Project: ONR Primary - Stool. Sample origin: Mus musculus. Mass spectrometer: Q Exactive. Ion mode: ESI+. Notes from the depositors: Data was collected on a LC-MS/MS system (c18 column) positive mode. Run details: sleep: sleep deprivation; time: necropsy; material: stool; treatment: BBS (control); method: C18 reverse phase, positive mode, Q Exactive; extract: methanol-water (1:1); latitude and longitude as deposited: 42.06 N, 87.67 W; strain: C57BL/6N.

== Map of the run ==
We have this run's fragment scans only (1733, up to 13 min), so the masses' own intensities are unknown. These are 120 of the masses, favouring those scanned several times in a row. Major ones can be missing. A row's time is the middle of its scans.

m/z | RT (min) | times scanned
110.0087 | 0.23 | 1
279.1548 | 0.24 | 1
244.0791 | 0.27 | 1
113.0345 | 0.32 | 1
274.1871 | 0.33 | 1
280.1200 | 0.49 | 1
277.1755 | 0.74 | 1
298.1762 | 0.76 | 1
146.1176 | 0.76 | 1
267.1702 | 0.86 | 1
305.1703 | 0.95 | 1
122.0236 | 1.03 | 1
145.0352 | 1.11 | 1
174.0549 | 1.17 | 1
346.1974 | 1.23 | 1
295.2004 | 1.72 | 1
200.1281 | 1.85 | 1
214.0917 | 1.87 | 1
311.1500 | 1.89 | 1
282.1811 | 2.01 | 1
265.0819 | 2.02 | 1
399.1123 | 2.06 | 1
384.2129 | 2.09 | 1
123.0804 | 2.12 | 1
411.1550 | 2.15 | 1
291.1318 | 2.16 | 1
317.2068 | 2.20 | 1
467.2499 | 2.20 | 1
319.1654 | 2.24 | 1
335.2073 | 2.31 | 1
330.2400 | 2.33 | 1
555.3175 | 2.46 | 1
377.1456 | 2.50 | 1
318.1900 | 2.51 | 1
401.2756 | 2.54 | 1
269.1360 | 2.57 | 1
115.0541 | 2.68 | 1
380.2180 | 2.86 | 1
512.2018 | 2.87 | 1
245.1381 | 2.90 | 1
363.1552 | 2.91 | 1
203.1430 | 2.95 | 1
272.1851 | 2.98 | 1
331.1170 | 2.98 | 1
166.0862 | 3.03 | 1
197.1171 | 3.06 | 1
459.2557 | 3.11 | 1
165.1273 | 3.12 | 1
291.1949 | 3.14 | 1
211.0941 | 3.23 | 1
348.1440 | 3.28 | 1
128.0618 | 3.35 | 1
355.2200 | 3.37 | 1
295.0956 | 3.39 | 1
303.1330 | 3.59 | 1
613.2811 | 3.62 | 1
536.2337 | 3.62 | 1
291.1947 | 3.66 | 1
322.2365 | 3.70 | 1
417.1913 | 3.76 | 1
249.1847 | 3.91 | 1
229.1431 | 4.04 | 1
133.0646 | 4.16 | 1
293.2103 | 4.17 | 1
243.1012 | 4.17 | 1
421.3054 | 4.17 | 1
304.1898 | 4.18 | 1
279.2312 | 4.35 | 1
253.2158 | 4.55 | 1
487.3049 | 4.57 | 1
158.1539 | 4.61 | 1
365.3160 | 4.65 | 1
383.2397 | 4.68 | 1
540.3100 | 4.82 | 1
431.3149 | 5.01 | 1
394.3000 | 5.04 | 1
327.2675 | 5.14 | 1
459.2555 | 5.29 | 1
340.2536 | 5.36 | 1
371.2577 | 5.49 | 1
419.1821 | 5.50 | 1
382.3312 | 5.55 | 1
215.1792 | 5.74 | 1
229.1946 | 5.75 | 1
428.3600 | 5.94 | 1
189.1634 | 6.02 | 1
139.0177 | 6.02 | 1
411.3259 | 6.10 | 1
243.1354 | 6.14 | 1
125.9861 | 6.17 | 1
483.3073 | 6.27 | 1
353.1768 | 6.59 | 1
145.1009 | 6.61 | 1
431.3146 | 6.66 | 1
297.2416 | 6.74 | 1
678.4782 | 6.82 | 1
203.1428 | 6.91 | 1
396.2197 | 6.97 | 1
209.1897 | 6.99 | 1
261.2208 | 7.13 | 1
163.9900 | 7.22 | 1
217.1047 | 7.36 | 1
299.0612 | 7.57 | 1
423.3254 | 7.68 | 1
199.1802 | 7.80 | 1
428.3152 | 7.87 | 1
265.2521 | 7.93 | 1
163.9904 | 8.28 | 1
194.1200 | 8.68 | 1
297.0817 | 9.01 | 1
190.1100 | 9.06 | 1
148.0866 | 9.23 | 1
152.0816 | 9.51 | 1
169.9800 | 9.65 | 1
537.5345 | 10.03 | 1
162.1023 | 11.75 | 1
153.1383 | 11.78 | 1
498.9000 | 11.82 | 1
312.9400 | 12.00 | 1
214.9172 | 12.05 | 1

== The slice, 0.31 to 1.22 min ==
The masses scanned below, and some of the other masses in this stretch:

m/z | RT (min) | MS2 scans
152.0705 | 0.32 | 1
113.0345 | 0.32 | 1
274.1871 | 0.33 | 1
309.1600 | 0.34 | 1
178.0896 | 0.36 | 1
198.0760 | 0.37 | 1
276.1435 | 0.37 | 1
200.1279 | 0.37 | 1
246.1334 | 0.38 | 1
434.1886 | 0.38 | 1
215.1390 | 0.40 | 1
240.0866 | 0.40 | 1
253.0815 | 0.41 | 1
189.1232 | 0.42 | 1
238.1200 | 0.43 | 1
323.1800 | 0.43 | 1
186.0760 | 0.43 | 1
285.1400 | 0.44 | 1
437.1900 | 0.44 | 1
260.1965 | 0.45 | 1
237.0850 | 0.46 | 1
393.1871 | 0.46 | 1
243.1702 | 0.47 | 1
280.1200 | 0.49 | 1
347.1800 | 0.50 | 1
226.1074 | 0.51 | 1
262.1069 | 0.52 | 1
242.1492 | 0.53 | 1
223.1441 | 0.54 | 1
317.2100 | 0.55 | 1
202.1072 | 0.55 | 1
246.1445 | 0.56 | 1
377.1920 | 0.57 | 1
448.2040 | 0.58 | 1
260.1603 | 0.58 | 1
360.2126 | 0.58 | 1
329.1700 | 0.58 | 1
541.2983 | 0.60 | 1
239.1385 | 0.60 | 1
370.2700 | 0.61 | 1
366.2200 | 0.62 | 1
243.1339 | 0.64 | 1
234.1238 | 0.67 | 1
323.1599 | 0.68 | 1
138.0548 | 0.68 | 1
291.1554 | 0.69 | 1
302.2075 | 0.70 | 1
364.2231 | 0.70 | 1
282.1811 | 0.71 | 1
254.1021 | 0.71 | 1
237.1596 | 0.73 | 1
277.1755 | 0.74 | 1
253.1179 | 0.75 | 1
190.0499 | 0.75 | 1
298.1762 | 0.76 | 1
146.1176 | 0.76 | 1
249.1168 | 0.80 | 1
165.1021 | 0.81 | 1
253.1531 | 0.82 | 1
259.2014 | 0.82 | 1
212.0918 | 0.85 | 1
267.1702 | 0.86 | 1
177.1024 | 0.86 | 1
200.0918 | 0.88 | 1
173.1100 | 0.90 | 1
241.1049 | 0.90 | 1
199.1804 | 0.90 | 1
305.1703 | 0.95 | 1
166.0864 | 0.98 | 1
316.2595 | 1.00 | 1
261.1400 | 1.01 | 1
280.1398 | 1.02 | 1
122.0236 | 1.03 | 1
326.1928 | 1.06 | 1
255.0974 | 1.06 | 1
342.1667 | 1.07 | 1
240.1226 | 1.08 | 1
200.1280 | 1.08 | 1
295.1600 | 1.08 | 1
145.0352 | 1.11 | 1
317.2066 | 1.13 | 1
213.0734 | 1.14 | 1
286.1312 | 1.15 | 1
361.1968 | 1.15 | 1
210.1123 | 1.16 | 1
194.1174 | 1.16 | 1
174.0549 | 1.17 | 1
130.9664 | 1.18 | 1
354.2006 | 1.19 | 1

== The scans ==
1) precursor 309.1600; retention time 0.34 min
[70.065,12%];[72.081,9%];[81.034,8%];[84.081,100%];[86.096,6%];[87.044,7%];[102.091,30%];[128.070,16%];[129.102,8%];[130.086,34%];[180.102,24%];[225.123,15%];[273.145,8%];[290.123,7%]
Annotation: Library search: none. Ranked ion formulas (unconfirmed): C19H21N2O2+, score 0.13. Low-mass fragments fit 130.086 C6H12NO2+, 129.102 C6H13N2O+, 128.070 C6H10NO2+, 102.091 C5H12NO+, 87.044 C4H7O2+, 86.096 C5H12N+, 84.081 C5H10N+, 81.034 C5H5O+, 72.081 C4H10N+, 70.065 C4H8N+.

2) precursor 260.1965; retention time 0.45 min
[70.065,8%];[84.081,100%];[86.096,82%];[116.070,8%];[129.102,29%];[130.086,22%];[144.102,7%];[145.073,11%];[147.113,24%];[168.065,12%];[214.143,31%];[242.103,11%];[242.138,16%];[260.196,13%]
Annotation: [M+H]+ of C12H25N3O3; a weak lead is H-Lys-Leu-OH, CC(C)CC(NC(=O)C(N)CCCCN)C(=O)O or something close to it. Class: Carboxylic acids and derivatives.
Peak assignments: 70.065 = C4H8N+; 84.081 = C5H10N+; 86.096 = C5H12N+; 116.070 = C5H10NO2+; 129.102 = C6H13N2O+; 130.086 = C6H12NO2+; 144.102 = C7H14NO2+; 147.113 = C6H15N2O2+; 214.143 = C11H20NO3+; 260.196 = C12H26N3O3+ (precursor)

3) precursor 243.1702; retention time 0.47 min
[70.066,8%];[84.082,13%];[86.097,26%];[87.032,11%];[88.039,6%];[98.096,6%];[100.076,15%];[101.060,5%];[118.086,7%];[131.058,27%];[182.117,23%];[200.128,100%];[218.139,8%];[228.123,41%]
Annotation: Comes out with scan 2, and the two masses fit one molecule, C12H25N3O3, as [M+H]+ there and [M+H-NH3]+ here. That would make the ion C12H23N2O3+.
Peak assignments: 86.097 = C5H12N+; 88.039 = C3H6NO2+; 98.096 = C6H12N+; 100.076 = C5H10NO+; 101.060 = C5H9O2+; 118.086 = C5H12NO2+; 182.117 = C10H16NO2+; 200.128 = C10H18NO3+

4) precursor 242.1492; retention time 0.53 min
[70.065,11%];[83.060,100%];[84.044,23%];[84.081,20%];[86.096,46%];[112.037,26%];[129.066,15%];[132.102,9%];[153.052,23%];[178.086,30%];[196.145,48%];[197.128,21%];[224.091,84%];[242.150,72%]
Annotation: Composition C11H20N3O3+; not identified further. Class: Carboxylic acids and derivatives.
Peak assignments: 70.065 = C4H8N+; 83.060 = C4H7N2+; 84.044 = C4H6NO+; 84.081 = C5H10N+; 86.096 = C5H12N+; 129.066 = C5H9N2O2+; 132.102 = C6H14NO2+; 153.052 = C6H7N3O2+•; 178.086 = C10H12NO2+; 196.145 = C10H18N3O+; 197.128 = C10H17N2O2+; 242.150 = C11H20N3O3+ (precursor)

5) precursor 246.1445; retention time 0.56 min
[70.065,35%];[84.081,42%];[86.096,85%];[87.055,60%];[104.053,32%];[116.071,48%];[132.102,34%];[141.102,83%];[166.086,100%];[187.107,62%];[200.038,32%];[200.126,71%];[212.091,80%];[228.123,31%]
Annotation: Ion C10H20N3O4+, likely [M+H]+ of C10H19N3O4; structure open. Class: Carboxylic acids and derivatives.
Peak assignments: 70.065 = C4H8N+; 84.081 = C5H10N+; 86.096 = C5H12N+; 87.055 = C3H7N2O+; 116.071 = C5H10NO2+; 132.102 = C6H14NO2+; 141.102 = C7H13N2O+; 166.086 = C9H12NO2+; 187.107 = C8H15N2O3+
Chance of each structure for C10H19N3O4 [M+H]+: Asparaginyl-Isoleucine, CCC(C)C(NC(=O)C(N)CC(N)=O)C(=O)O 0.18; Asn-Leu, CC(C)CC(NC(=O)C(N)CC(N)=O)C(=O)O 0.04; other 0.78

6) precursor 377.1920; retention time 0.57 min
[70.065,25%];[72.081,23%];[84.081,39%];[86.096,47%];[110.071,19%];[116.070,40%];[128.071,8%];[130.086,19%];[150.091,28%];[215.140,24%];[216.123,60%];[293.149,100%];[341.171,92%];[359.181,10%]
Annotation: Ion C16H29N2O8+, likely [M+H]+ of C16H28N2O8; structure open. Class: Carboxylic acids and derivatives.
Peak assignments: 70.065 = C4H8N+; 72.081 = C4H10N+; 84.081 = C5H10N+; 86.096 = C5H12N+; 116.070 = C5H10NO2+; 128.071 = C6H10NO2+; 130.086 = C6H12NO2+; 150.091 = C9H12NO+; 215.140 = C10H19N2O3+; 216.123 = C10H18NO4+; 293.149 = C15H21N2O4+; 341.171 = C16H25N2O6+; 359.181 = C16H27N2O7+
Chance of each structure for C16H28N2O8 [M+H]+: CC(C)C(NCC(=O)C(O)C(O)C(O)CO)C(=O)N1CCCC1C(=O)O (in silico) 0.09; CC(C)C(NCC1(O)OC(CO)C(O)C1O)C(=O)N1CCCC1C(=O)O (in silico) 0.05; other 0.86

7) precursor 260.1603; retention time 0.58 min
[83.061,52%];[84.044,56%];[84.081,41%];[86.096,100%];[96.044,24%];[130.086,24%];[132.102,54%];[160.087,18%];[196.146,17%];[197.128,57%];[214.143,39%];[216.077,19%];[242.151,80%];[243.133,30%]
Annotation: Ion C11H22N3O4+, likely [M+H]+ of C11H21N3O4; structure open. Class: Carboxylic acids and derivatives.
Peak assignments: 83.061 = C4H7N2+; 84.044 = C4H6NO+; 84.081 = C5H10N+; 86.096 = C5H12N+; 96.044 = C5H6NO+; 130.086 = C6H12NO2+; 132.102 = C6H14NO2+; 160.087 = C9H10N3+; 197.128 = C10H17N2O2+; 243.133 = C11H19N2O4+

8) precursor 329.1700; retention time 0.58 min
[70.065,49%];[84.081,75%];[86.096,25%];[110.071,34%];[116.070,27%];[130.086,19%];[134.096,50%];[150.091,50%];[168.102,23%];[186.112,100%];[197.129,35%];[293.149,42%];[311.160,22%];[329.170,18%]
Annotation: Ion C15H25N2O6+, likely [M+H]+ of C15H24N2O6; structure open. Class: Carboxylic acids and derivatives.
Peak assignments: 70.065 = C4H8N+; 84.081 = C5H10N+; 86.096 = C5H12N+; 116.070 = C5H10NO2+; 130.086 = C6H12NO2+; 134.096 = C9H12N+; 150.091 = C9H12NO+; 168.102 = C9H14NO2+; 186.112 = C9H16NO3+; 197.129 = C10H17N2O2+; 293.149 = C15H21N2O4+; 311.160 = C15H23N2O5+; 329.170 = C15H25N2O6+ (precursor)

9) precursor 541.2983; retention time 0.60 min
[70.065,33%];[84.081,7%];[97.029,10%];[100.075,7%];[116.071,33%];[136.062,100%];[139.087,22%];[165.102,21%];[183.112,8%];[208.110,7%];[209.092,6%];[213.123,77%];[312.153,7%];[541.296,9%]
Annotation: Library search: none. No formula scored well. Low-mass fragments fit 165.102 C9H13N2O+, 139.087 C7H11N2O+, 136.062 C5H6N5+, 116.071 C5H10NO2+, 100.075 C5H10NO+, 97.029 C5H5O2+, 84.081 C5H10N+, 70.065 C4H8N+.

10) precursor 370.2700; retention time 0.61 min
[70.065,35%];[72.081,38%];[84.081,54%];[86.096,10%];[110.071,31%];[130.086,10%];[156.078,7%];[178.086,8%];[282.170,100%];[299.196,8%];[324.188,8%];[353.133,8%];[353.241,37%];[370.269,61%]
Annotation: Ion C19H36N3O4+, likely [M+H]+ of C19H35N3O4; structure open. This scan alone may not settle the call.
Peak assignments: 70.065 = C4H8N+; 72.081 = C4H10N+; 84.081 = C5H10N+; 86.096 = C5H12N+; 110.071 = C5H8N3+; 130.086 = C6H12NO2+; 178.086 = C10H12NO2+; 282.170 = C15H24NO4+; 299.196 = C15H27N2O4+; 370.269 = C19H36N3O4+ (precursor)

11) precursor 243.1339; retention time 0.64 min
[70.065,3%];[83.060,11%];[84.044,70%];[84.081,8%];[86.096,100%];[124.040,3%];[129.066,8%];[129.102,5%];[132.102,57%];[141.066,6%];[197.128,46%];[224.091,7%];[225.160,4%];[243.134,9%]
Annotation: Appears at about the same time as scan 7, and together they fit one molecule, C11H21N3O4, as [M+H]+ there and [M+H-NH3]+ here. That would make the ion C11H19N2O4+.
Peak assignments: 70.065 = C4H8N+; 84.044 = C4H6NO+; 84.081 = C5H10N+; 86.096 = C5H12N+; 129.066 = C5H9N2O2+; 132.102 = C6H14NO2+; 197.128 = C10H17N2O2+; 243.134 = C11H19N2O4+ (precursor)

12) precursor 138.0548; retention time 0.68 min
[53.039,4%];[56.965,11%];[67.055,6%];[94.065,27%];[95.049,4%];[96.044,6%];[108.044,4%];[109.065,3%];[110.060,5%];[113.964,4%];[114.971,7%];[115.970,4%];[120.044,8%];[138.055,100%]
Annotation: Composition C7H8NO2+; not identified further.
Peak assignments: 53.039 = C4H5+; 67.055 = C5H7+; 94.065 = C6H8N+; 95.049 = C6H7O+; 96.044 = C5H6NO+; 108.044 = C6H6NO+; 110.060 = C6H8NO+; 120.044 = C7H6NO+; 138.055 = C7H8NO2+ (precursor)

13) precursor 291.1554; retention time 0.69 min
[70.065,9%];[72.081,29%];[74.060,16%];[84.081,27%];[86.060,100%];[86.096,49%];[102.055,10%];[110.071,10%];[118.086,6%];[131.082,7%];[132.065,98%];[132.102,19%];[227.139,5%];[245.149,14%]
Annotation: Ion C12H23N2O6+, likely [M+H]+ of C12H22N2O6; structure open. Class: Carboxylic acids and derivatives.
Peak assignments: 70.065 = C4H8N+; 72.081 = C4H10N+; 74.060 = C3H8NO+; 84.081 = C5H10N+; 86.060 = C4H8NO+; 86.096 = C5H12N+; 102.055 = C4H8NO2+; 118.086 = C5H12NO2+; 131.082 = C5H11N2O2+; 132.065 = C5H10NO3+; 132.102 = C6H14NO2+; 227.139 = C11H19N2O3+; 245.149 = C11H21N2O4+
Chance of each structure for C12H22N2O6 [M+H]+: CCC(C)C(NC(=O)CNC(C(=O)O)C(C)O)C(=O)O (in silico) 0.07; CC(C)CC(NC(=O)CNC(C(=O)O)C(C)O)C(=O)O (in silico) 0.06; other 0.87

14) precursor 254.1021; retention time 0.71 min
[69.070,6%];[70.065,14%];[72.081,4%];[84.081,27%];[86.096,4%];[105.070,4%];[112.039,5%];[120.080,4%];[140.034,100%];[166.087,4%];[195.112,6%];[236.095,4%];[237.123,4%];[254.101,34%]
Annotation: Ion C12H16NO5+, likely [M+H]+ of C12H15NO5; structure open.
Peak assignments: 69.070 = C5H9+; 70.065 = C4H8N+; 84.081 = C5H10N+; 86.096 = C5H12N+; 112.039 = C5H6NO2+; 120.080 = C8H10N+; 140.034 = C6H6NO3+; 254.101 = C12H16NO5+ (precursor)

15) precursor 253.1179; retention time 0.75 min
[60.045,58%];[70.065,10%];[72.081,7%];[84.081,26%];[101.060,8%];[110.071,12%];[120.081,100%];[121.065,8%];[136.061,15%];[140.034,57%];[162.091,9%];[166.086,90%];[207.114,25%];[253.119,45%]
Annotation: [M+H]+ of C12H16N2O4. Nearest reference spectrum Ser-phe, NC(CO)C(=O)NC(Cc1ccccc1)C(=O)O; the fit is partial, so an isomer is as likely. Class: Organic acids and derivatives > Carboxylic acids and derivatives.
Peak assignments: 60.045 = C2H6NO+; 70.065 = C4H8N+; 72.081 = C4H10N+; 84.081 = C5H10N+; 120.081 = C8H10N+; 162.091 = C10H12NO+; 166.086 = C9H12NO2+; 253.119 = C12H17N2O4+ (precursor)

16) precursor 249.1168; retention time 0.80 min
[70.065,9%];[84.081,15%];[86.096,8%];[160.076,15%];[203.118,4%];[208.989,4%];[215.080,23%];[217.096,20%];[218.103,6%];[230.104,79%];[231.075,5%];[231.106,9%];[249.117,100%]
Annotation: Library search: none. No formula scored well. Low-mass fragments fit 84.081 C5H10N+, 70.065 C4H8N+.

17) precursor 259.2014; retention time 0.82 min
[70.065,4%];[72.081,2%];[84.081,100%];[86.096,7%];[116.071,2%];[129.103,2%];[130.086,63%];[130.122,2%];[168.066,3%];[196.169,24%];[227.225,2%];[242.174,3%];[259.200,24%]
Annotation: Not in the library, but it fragments like Lys-C8:0 (CCCCCCCC(=O)NC(CCCCN)C(=O)O) offset by -14.0157 = -CH2. That gives C13H26N2O3 ([M+H]+). Probably one CH2 fewer (demethylated form or lower homolog); the site is not known. The formula is firmer than the structure.
Peak assignments: 70.065 = C4H8N+; 72.081 = C4H10N+; 84.081 = C5H10N+; 86.096 = C5H12N+; 116.071 = C5H10NO2+; 129.103 = C6H13N2O+; 130.086 = C6H12NO2+; 130.122 = C7H16NO+; 196.169 = C12H22NO+; 242.174 = C13H24NO3+; 259.200 = C13H27N2O3+ (precursor)

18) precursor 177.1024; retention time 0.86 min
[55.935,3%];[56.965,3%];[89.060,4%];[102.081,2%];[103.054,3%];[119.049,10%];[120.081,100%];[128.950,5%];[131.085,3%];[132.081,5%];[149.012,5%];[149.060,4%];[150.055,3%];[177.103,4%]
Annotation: Composition C10H13N2O+; not identified further. May be an in-source fragment.
Peak assignments: 119.049 = C8H7O+; 120.081 = C8H10N+; 132.081 = C9H10N+; 177.103 = C10H13N2O+ (precursor)

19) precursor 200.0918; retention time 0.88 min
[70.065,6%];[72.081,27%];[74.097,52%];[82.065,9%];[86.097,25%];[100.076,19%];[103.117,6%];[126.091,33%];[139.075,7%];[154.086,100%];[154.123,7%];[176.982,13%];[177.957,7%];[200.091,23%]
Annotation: Composition C9H14NO4+; not identified further.
Peak assignments: 70.065 = C4H8N+; 72.081 = C4H10N+; 82.065 = C5H8N+; 86.097 = C5H12N+; 100.076 = C5H10NO+; 126.091 = C7H12NO+; 139.075 = C8H11O2+; 154.086 = C8H12NO2+; 200.091 = C9H14NO4+ (precursor)
Chance of each structure for C9H13NO4 [M+H]+: 1-(2-oxopropanoyl)piperidine-2-carboxylic acid, CC(=O)C(=O)N1CCCCC1C(=O)O 0.24; 1-(2-oxobutanoyl)pyrrolidine-2-carboxylic acid, CCC(=O)C(=O)N1CCCC1C(=O)O 0.06; other 0.70

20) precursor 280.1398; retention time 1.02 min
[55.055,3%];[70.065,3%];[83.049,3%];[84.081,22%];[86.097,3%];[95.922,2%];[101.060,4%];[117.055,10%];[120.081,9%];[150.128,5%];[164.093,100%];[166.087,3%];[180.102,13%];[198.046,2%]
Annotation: Tentatively N6-Ethyl-deoxyadenosine, CCNc1ncnc2c1ncn2C1CC(O)C(CO)O1 (C12H17N5O3, [M+H]+). Class: Purine nucleosides.
Peak assignments: 84.081 = C5H10N+; 101.060 = C5H9O2+; 117.055 = C5H9O3+; 120.081 = C8H10N+; 150.128 = C10H16N+; 164.093 = C7H10N5+; 180.102 = C10H14NO2+
Chance of each structure for C12H17N5O3 [M+H]+: N6-Ethyl-deoxyadenosine, CCNc1ncnc2c1ncn2C1CC(O)C(CO)O1 0.51; other 0.49

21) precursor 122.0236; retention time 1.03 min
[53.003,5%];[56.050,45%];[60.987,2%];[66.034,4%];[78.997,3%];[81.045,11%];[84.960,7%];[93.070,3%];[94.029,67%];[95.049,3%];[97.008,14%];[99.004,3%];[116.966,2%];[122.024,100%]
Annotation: Composition C6H4NO2+; not identified further.

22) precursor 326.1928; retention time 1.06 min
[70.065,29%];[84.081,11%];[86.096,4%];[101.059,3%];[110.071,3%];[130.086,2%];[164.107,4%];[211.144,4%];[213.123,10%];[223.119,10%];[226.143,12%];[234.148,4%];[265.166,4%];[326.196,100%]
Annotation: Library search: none. No formula scored well. Low-mass fragments fit 110.071 C5H8N3+, 101.059 C5H9O2+, 86.096 C5H12N+, 84.081 C5H10N+, 70.065 C4H8N+.

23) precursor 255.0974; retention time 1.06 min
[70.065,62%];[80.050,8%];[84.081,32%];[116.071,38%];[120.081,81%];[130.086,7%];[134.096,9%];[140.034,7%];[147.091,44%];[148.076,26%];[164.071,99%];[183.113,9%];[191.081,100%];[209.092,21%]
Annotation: Composition C11H15N2O5+; not identified further. Class: Carboxylic acids and derivatives.
Peak assignments: 70.065 = C4H8N+; 80.050 = C5H6N+; 84.081 = C5H10N+; 116.071 = C5H10NO2+; 120.081 = C8H10N+; 130.086 = C6H12NO2+; 134.096 = C9H12N+; 140.034 = C6H6NO3+; 147.091 = C9H11N2+; 148.076 = C9H10NO+; 164.071 = C9H10NO2+; 183.113 = C9H15N2O2+; 191.081 = C10H11N2O2+; 209.092 = C10H13N2O3+

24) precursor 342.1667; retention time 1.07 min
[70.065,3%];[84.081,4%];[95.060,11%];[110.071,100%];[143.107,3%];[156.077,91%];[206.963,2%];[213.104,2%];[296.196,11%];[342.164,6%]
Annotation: Best ion formula, uncertain: C15H24N3O6+. This scan alone may not settle the call.
Peak assignments: 95.060 = C5H7N2+; 110.071 = C5H8N3+; 156.077 = C6H10N3O2+; 342.164 = C15H24N3O6+ (precursor)

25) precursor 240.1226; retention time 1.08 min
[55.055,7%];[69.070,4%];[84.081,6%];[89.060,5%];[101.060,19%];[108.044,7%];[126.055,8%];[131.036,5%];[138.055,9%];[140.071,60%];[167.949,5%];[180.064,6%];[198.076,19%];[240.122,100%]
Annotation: Composition C12H18NO4+; not identified further. This scan alone may not settle the call.
Peak assignments: 55.055 = C4H7+; 69.070 = C5H9+; 84.081 = C5H10N+; 89.060 = C4H9O2+; 101.060 = C5H9O2+; 108.044 = C6H6NO+; 126.055 = C6H8NO2+; 138.055 = C7H8NO2+; 140.071 = C7H10NO2+; 198.076 = C9H12NO4+; 240.122 = C12H18NO4+ (precursor)

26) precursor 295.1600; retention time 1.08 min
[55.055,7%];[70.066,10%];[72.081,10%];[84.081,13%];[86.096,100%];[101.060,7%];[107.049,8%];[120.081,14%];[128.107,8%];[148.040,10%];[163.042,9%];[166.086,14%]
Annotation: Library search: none. Ranked ion formulas (unconfirmed): C10H23N4O6+, score 0.11. Low-mass fragments fit 128.107 C7H14NO+, 120.081 C8H10N+, 86.096 C5H12N+, 84.081 C5H10N+, 72.081 C4H10N+, 70.066 C4H8N+, 55.055 C4H7+.

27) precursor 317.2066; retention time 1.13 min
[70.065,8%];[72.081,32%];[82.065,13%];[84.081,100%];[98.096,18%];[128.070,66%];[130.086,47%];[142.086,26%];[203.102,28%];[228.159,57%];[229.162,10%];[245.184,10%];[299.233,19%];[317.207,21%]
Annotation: Ion C15H29N2O5+, likely [M+H]+ of C15H28N2O5; structure open. Class: Carboxylic acids and derivatives.
Peak assignments: 70.065 = C4H8N+; 72.081 = C4H10N+; 82.065 = C5H8N+; 84.081 = C5H10N+; 98.096 = C6H12N+; 128.070 = C6H10NO2+; 130.086 = C6H12NO2+; 142.086 = C7H12NO2+; 203.102 = C8H15N2O4+; 228.159 = C12H22NO3+; 317.207 = C15H29N2O5+ (precursor)

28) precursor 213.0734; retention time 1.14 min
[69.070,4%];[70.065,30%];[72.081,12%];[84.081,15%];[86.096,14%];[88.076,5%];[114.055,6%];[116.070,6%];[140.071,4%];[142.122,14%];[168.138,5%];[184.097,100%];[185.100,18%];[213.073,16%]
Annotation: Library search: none. No formula scored well. Low-mass fragments fit 70.065 C4H8N+.

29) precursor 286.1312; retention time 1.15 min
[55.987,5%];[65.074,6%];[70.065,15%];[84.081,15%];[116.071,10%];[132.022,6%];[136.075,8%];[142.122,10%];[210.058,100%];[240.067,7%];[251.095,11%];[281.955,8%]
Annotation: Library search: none. No formula scored well. Neutral losses: H2O + NH3 to 251.095. Low-mass fragments fit 142.122 C8H16NO+, 136.075 C8H10NO+, 116.071 C5H10NO2+, 84.081 C5H10N+, 70.065 C4H8N+.

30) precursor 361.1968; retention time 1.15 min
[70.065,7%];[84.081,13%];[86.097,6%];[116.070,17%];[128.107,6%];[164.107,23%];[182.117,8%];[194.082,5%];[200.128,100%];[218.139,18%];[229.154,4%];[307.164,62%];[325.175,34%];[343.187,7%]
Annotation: Ion C16H29N2O7+, likely [M+H]+ of C16H28N2O7; structure open. Class: Carboxylic acids and derivatives.
Peak assignments: 70.065 = C4H8N+; 84.081 = C5H10N+; 86.097 = C5H12N+; 116.070 = C5H10NO2+; 128.107 = C7H14NO+; 164.107 = C10H14NO+; 182.117 = C10H16NO2+; 194.082 = C10H12NO3+; 200.128 = C10H18NO3+; 218.139 = C10H20NO4+; 229.154 = C11H21N2O3+; 307.164 = C16H23N2O4+; 325.175 = C16H25N2O5+; 343.187 = C16H27N2O6+

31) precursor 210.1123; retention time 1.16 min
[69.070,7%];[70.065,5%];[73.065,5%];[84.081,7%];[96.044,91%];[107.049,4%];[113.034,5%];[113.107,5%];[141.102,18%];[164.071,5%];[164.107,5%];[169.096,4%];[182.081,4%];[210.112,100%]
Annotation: Best ion formula, uncertain: C11H16NO3+.
Peak assignments: 69.070 = C5H9+; 70.065 = C4H8N+; 73.065 = C4H9O+; 84.081 = C5H10N+; 96.044 = C5H6NO+; 107.049 = C7H7O+; 164.071 = C9H10NO2+; 164.107 = C10H14NO+; 182.081 = C9H12NO3+; 210.112 = C11H16NO3+ (precursor)
Chance of each structure for C11H15NO3 [M+H]+: 6-(4-oxo-1-pyridinyl)hexanoic acid, O=C(O)CCCCCn1ccc(=O)cc1 0.11; 6-pyridin-3-yloxyhexanoic acid, O=C(O)CCCCCOc1cccnc1 0.05; other 0.84

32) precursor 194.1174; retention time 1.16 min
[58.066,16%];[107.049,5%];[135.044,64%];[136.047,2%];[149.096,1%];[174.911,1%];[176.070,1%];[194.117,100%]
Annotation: [M]+ of C11H16NO2; a weak lead is (4-carboxyphenyl)methyl-trimethylazanium, C[N+](C)(C)Cc1ccc(C(=O)O)cc1 or something close to it.
Peak assignments: 58.066 = C3H8N+; 107.049 = C7H7O+; 135.044 = C8H7O2+; 194.117 = C11H16NO2+ (precursor)
Chance of each structure for C11H16NO2 [M]+: (4-carboxyphenyl)methyl-trimethylazanium, C[N+](C)(C)Cc1ccc(C(=O)O)cc1 0.50; (3-carboxyphenyl)methyl-trimethylazanium, C[N+](C)(C)Cc1cccc(C(=O)O)c1 0.06; other 0.44

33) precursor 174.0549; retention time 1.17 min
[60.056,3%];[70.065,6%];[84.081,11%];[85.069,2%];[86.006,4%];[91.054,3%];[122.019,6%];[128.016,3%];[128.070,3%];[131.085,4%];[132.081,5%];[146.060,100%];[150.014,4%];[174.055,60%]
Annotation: Composition C10H8NO2+; not identified further.
Peak assignments: 146.060 = C9H8NO+; 174.055 = C10H8NO2+ (precursor)
Chance of each structure: (2-oxo-2,3-dihydro-1H-indol-3-yl)acetic acid, O=C(O)CC1C(O)=Nc2ccccc21 as [M+H-H2O]+ 0.26; N-Phenylmaleimide, O=C1C=CC(=O)N1c1ccccc1 as [M+H]+ 0.04; other 0.70

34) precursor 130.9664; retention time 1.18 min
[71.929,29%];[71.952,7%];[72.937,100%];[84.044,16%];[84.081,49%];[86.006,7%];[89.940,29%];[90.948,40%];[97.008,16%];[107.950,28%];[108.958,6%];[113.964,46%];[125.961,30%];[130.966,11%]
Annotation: Reads as inorganic or metal-containing ion.

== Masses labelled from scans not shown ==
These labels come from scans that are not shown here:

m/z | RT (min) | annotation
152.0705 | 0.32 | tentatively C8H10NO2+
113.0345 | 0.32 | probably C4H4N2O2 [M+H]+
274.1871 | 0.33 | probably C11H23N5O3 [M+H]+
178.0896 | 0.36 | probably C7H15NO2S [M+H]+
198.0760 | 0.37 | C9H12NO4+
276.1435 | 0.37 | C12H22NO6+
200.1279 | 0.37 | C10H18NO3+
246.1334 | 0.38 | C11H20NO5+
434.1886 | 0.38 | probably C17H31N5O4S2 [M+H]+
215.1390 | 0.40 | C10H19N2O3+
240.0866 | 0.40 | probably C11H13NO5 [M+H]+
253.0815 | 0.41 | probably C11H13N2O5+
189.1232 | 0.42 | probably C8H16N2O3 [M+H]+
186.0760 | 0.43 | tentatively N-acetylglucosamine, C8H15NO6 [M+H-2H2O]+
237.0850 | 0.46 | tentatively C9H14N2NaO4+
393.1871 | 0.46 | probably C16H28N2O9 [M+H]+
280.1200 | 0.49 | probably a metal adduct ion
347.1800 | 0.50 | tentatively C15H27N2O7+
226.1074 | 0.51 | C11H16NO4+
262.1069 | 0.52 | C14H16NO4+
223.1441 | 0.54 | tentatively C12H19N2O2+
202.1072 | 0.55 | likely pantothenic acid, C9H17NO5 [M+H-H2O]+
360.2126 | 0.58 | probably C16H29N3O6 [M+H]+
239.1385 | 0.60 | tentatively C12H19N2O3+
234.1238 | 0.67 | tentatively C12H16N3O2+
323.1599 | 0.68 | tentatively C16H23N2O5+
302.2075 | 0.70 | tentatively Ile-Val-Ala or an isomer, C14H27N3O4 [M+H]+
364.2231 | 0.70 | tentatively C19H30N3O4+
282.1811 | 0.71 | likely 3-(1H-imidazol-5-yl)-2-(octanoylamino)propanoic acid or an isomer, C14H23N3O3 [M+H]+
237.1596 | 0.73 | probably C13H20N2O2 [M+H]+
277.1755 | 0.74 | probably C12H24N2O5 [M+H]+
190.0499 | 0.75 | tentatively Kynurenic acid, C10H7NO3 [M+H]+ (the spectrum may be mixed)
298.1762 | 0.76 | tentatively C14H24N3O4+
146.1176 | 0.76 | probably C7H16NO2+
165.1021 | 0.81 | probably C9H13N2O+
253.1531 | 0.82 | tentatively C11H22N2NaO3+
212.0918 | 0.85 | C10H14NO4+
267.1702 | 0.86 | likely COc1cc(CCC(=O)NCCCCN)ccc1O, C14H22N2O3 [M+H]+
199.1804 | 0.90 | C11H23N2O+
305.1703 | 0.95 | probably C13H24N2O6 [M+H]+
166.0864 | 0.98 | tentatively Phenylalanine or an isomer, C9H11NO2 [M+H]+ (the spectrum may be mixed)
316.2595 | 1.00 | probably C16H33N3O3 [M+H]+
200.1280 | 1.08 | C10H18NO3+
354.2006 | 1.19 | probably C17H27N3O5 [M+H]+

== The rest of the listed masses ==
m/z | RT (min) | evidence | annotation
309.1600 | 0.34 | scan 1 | unknown
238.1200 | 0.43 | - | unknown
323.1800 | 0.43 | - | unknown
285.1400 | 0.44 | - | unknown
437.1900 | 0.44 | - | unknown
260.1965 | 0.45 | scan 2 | tentatively H-Lys-Leu-OH or an isomer, C12H25N3O3 [M+H]+
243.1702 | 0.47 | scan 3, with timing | probably [M+H-NH3]+ of the molecule that gives 260.1965 (tentatively H-Lys-Leu-OH or an isomer)
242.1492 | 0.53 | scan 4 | C11H20N3O3+
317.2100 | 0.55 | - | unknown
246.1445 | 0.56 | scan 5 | probably C10H19N3O4 [M+H]+
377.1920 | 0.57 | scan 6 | probably C16H28N2O8 [M+H]+
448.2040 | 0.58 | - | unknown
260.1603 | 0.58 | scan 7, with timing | probably [M+NH4]+ of the molecule that gives 243.1339 (C11H18N2O4)
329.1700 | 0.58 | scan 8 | probably C15H24N2O6 [M+H]+
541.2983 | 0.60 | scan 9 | unknown
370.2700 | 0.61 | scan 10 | probably C19H35N3O4 [M+H]+
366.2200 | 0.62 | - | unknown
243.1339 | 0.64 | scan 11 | probably C11H18N2O4 [M+H]+
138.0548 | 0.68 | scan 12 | C7H8NO2+
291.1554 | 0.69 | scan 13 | probably C12H22N2O6 [M+H]+
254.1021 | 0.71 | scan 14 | probably C12H15NO5 [M+H]+
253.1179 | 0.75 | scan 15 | tentatively Ser-phe or an isomer, C12H16N2O4 [M+H]+
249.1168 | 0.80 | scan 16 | unknown
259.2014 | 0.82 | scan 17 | probably C13H26N2O3 [M+H]+
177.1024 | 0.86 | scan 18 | C10H13N2O+
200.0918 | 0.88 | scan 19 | C9H14NO4+
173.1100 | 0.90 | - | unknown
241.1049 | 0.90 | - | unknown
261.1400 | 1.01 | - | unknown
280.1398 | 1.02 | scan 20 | tentatively N6-Ethyl-deoxyadenosine, C12H17N5O3 [M+H]+
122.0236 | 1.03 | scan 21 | probably C6H4NO2+
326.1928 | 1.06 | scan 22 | unknown
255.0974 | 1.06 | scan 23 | C11H15N2O5+
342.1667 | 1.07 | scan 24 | tentatively C15H24N3O6+
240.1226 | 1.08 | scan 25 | probably C12H18NO4+
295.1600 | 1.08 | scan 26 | unknown
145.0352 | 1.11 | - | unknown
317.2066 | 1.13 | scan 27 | probably C15H28N2O5 [M+H]+
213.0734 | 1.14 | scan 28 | unknown
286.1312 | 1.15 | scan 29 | unknown
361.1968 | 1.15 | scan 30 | probably C16H28N2O7 [M+H]+
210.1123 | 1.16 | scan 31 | tentatively C11H16NO3+
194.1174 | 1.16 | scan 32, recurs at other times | tentatively (4-carboxyphenyl)methyl-trimethylazanium or an isomer, C11H16NO2 [M]+, usually a lab contaminant (perhaps background, or a peak's tail)
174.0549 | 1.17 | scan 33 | C10H8NO2+
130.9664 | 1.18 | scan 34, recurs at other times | probably an inorganic or metal-containing ion (perhaps background, or a peak's tail)

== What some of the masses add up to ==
- At 0.45 min, 2 masses probably come from one molecule, tentatively H-Lys-Leu-OH or an isomer (C12H25N3O3): 260.1965 [M+H]+ and 243.1702 [M+H-NH3]+.
- At 0.64 min, 2 masses probably come from one molecule, C11H18N2O4: 243.1339 [M+H]+ and 260.1603 [M+NH4]+.